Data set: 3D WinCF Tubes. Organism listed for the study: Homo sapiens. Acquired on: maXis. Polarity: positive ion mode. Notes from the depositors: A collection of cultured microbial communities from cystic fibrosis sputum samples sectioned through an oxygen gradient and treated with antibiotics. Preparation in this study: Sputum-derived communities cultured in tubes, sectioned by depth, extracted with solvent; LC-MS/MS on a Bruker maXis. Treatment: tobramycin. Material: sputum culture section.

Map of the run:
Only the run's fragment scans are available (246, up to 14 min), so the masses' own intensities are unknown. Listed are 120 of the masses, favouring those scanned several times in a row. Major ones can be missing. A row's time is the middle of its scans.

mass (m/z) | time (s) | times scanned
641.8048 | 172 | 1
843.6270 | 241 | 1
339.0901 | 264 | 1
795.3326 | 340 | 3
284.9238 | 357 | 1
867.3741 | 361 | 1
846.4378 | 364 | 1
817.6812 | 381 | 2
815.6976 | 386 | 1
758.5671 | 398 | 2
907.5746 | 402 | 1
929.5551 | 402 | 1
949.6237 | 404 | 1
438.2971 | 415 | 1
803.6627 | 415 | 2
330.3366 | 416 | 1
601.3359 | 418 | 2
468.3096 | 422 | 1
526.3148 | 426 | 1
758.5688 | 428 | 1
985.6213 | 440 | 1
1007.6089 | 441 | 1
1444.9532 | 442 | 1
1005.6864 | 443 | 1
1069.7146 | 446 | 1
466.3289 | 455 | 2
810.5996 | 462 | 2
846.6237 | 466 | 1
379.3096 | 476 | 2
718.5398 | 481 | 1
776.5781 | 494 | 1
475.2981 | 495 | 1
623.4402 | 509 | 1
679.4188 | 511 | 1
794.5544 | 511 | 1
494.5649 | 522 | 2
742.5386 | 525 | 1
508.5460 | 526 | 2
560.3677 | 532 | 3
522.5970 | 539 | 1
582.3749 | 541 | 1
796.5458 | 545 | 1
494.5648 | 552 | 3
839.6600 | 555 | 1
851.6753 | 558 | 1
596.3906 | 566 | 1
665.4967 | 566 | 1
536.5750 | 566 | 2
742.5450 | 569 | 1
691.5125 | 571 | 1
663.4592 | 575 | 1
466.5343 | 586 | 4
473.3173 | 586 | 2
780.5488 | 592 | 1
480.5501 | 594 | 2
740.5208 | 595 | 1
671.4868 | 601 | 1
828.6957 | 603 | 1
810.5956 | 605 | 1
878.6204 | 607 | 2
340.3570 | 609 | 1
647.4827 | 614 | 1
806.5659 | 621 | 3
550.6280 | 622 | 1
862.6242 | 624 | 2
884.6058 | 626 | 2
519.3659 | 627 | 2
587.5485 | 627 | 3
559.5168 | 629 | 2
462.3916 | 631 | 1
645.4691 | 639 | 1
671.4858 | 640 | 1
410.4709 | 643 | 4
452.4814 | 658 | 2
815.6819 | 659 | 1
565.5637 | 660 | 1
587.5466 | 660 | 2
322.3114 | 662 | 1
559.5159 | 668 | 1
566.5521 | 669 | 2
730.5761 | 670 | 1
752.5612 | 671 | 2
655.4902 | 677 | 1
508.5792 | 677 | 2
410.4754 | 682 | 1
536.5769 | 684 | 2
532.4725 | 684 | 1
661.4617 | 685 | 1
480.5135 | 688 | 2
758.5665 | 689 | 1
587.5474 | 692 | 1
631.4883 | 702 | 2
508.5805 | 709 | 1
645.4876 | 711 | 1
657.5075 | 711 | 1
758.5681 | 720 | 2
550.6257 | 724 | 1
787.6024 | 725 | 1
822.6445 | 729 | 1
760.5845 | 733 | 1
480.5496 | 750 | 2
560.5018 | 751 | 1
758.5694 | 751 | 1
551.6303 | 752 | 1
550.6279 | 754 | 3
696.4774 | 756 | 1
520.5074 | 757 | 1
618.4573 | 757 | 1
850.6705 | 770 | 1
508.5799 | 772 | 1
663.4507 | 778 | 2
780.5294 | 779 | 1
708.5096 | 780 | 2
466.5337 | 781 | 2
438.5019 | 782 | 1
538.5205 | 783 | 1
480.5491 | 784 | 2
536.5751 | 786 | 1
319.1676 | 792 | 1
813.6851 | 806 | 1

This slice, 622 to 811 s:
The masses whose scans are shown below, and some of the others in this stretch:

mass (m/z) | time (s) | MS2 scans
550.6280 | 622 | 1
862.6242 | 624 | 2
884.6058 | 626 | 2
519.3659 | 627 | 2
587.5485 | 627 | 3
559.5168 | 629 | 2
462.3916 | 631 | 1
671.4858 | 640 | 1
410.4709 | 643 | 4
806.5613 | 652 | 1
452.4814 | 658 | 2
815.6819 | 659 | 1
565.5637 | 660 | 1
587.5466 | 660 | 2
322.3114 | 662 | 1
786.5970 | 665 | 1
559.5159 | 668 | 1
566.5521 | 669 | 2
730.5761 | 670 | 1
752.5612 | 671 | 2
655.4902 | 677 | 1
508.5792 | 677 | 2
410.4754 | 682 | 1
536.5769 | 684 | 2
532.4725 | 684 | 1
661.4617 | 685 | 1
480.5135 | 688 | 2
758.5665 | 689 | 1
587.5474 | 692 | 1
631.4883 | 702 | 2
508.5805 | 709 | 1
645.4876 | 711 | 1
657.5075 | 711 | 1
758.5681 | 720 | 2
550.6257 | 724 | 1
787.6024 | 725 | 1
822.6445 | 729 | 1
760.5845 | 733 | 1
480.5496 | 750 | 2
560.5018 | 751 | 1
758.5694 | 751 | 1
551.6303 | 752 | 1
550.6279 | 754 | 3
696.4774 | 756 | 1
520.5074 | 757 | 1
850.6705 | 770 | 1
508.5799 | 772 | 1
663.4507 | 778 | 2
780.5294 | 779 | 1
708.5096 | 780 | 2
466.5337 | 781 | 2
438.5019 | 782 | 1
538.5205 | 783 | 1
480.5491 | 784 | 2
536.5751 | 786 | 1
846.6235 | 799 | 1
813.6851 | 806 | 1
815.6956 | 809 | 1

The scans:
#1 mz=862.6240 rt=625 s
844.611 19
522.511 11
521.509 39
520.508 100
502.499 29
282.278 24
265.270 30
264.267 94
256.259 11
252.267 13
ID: Assigned ions: 520.508 C34H66NO2+, 264.267 C18H34N+. [M+H]+ of Hex2Cer 18:1;O2/16:0, C46H87NO13; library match, given at the level the spectrum supports. Belongs to dihexosylceramide.

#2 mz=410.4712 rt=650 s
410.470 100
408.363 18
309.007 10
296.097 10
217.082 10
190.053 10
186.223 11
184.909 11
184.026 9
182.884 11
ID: Ion formula probably C28H60N+. This scan alone may not settle the call.

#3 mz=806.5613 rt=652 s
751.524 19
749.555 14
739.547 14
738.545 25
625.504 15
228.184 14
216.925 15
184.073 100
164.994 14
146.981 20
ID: Ion formula probably C46H81NO8P+. Likely class: Glycerophospholipids. This scan alone may not settle the call.

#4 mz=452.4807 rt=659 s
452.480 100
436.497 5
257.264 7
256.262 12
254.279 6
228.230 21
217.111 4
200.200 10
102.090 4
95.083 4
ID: Ion formula probably C30H62NO+. This scan alone may not settle the call.

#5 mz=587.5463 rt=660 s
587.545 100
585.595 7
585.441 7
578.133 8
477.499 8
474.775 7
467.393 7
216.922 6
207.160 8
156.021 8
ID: Ion formula C36H72N2NaO2+; adduct and structure open. This ion alone may not settle the call.

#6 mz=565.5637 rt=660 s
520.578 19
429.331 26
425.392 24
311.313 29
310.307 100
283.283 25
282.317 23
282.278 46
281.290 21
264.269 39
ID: Ion formula C36H73N2O2+; adduct and structure open. This scan alone may not settle the call. Some main peaks are unassigned, so the spectrum may be mixed.

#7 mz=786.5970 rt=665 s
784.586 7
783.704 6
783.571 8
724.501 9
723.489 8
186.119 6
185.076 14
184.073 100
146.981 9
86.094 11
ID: Ion formula C44H85NO8P+; adduct and structure open. Likely class: Glycerophospholipids.

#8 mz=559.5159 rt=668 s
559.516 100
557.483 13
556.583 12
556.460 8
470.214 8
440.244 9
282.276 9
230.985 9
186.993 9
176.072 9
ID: Ion formula probably C34H68N2NaO2+. This ion alone may not settle the call.

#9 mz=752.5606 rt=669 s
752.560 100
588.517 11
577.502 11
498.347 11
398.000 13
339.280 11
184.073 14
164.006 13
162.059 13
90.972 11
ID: Precursor ion composition C43H79NO7P+; no structure assigned.

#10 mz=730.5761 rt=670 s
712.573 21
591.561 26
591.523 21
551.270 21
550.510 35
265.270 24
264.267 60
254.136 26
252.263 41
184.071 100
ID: Level 4: C41H81NO7P+.

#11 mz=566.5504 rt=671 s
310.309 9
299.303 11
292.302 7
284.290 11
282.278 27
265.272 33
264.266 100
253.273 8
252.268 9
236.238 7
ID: Assigned ions: 310.309 C20H40NO+, 282.278 C18H36NO+, 264.266 C18H34N+, 252.268 C17H34N+, 236.238 C16H30N+. [M+H]+ of Cer 18:1;O2/18:0, C36H71NO3 (rule-based lipid annotation).

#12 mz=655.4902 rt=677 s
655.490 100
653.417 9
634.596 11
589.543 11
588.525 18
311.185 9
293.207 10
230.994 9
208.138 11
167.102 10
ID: Ion formula probably C39H68NaO6+. The call may need more than this one scan.

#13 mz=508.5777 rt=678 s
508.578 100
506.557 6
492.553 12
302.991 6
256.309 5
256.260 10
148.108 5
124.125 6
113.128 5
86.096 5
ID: Ion formula probably C35H74N+. This scan alone may not settle the call.

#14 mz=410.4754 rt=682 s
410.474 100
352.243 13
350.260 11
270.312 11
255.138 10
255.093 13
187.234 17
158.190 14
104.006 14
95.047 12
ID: Ion formula probably C28H60N+. This scan alone may not settle the call.

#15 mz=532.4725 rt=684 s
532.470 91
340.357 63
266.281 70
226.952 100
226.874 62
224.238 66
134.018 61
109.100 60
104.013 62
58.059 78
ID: Ion formula probably C32H63NNaO3+. This ion alone may not settle the call.

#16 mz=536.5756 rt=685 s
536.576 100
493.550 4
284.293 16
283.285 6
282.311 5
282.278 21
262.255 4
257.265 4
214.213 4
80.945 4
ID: Candidate ion formulas, none certain: C36H74NO+ 0.19. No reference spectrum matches.

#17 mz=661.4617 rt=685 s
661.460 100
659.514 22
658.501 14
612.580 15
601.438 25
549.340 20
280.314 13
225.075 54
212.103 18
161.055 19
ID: Neutral losses: C2H4O2 to 601.438. Ion formula probably C37H66NaO8+. This ion alone may not settle the call.

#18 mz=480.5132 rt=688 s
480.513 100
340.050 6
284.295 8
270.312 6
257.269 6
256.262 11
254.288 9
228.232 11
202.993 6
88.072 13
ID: Assigned ions: 284.295 C18H38NO+, 270.312 C18H40N+, 256.262 C16H34NO+, 228.232 C14H30NO+. Ion formula probably C32H66NO+.

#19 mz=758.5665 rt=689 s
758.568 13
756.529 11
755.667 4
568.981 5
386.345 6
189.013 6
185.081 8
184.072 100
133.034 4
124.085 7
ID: Ion C42H81NO8P+, likely [M+H]+ of C42H80NO8P; structure open. Likely class: Glycerophospholipids.

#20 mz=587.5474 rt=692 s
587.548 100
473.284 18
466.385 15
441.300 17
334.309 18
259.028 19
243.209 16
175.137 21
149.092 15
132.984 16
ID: Ion formula C36H72N2NaO2+; adduct and structure open. This ion alone may not settle the call.

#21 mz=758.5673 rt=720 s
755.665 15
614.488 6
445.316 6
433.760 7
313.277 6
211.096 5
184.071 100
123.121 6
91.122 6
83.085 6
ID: Peaks explained: 614.488 C35H69NO5P+, 211.096 C11H15O4+, 83.085 C6H11+. Level 3: PC 34:2 | C42H80NO8P | [M+H]+.

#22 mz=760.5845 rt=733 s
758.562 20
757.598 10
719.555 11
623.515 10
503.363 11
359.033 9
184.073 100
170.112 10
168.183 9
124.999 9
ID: Lipid PC 34:1 (C42H82NO8P, [M+H]+); chains and positions are not fixed.

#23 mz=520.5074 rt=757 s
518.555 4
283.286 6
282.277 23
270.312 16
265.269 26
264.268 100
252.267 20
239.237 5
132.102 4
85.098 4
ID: Assigned product ions: 282.277 C18H36NO+, 264.268 C18H34N+. Lipid: Cer 18:1;O2/16:0 (C34H67NO3, [M+H-H2O]+).

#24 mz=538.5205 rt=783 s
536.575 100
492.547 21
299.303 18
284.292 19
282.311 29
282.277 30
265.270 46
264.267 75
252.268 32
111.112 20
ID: Fragments: 284.292 C18H38NO+, 282.277 C18H36NO+, 264.267 C18H34N+, 252.268 C17H34N+. Fragments are those of a ceramide. Mass fits Cer 18:1;O2/16:0, C34H67NO3, as [M+H]+. Double-bond positions are not determined.

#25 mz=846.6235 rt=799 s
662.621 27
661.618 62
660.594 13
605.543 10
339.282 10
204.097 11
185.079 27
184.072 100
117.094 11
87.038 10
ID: Fragment formulas: 661.618 C40H86O4P+, 660.594 C42H78NO4+, 185.079 C9H13O4+. [M+H]+ of PS 40:1, C46H88NO10P (rule-based lipid annotation).

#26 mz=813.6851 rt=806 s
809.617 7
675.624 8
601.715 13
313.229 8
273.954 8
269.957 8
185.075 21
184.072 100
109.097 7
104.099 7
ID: SM 42:2;O2, C47H93N2O6P, [M+H]+; sphingomyelin by its class-specific fragments.

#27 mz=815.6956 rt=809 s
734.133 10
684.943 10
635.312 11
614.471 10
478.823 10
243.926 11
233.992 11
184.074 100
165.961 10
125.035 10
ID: Fragments are those of a sphingomyelin. Mass fits SM 42:1;O2, C47H95N2O6P, as [M+H]+.

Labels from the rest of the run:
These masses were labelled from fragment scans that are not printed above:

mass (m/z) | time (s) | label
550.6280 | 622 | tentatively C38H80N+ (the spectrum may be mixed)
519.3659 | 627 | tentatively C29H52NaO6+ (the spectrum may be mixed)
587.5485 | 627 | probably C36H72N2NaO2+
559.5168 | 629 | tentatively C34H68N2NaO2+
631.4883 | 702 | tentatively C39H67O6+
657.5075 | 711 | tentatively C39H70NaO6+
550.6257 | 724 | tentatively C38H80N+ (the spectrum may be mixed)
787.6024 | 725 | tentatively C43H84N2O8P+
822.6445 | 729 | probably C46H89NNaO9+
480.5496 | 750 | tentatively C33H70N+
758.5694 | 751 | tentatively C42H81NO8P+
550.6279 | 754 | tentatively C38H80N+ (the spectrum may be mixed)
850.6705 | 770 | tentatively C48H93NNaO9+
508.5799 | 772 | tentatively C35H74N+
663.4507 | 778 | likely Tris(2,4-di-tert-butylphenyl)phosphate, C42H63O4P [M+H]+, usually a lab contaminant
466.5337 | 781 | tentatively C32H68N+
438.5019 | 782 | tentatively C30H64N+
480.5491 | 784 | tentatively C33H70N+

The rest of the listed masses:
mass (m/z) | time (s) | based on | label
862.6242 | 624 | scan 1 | putatively Hex2Cer 18:1;O2/16:0, C46H87NO13 [M+H]+
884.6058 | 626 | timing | probably [M+Na]+ of the molecule that gives 862.6242 (putatively Hex2Cer 18:1;O2/16:0)
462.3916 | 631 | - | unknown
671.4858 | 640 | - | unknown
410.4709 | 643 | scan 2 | tentatively C28H60N+
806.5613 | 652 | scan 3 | tentatively C46H81NO8P+
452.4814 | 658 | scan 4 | tentatively C30H62NO+
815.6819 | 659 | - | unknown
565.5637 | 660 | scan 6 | probably C36H73N2O2+ (the spectrum may be mixed)
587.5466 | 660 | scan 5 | probably C36H72N2NaO2+
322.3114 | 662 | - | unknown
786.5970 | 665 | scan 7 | C44H85NO8P+
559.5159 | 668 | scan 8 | tentatively C34H68N2NaO2+
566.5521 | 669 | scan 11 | Cer 18:1;O2/18:0, C36H71NO3 [M+H]+
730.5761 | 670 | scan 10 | C41H81NO7P+
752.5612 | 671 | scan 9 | C43H79NO7P+
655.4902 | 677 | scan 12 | tentatively C39H68NaO6+
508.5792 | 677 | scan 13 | tentatively C35H74N+
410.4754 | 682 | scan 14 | tentatively C28H60N+
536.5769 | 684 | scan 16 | unknown
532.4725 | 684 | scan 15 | tentatively C32H63NNaO3+
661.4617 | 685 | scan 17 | tentatively C37H66NaO8+
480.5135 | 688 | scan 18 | tentatively C32H66NO+
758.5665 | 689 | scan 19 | probably C42H80NO8P [M+H]+
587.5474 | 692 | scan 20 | probably C36H72N2NaO2+
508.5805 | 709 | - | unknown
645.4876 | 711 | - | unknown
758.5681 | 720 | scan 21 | PC 34:2, C42H80NO8P [M+H]+
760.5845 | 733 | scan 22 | PC 34:1, C42H82NO8P [M+H]+
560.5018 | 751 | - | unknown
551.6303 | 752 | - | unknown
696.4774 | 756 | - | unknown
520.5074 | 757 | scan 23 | Cer 18:1;O2/16:0, C34H67NO3 [M+H-H2O]+
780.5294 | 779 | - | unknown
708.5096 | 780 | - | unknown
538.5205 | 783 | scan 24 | Cer 18:1;O2/16:0, C34H67NO3 [M+H]+
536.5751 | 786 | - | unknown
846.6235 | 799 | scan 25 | PS 40:1, C46H88NO10P [M+H]+
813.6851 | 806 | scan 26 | SM 42:2;O2, C47H93N2O6P [M+H]+
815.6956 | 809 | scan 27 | SM 42:1;O2, C47H95N2O6P [M+H]+

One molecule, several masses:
- At 624 s, 2 masses probably come from one molecule, putatively Hex2Cer 18:1;O2/16:0 (C46H87NO13): 862.6242 [M+H]+ and 884.6058 [M+Na]+.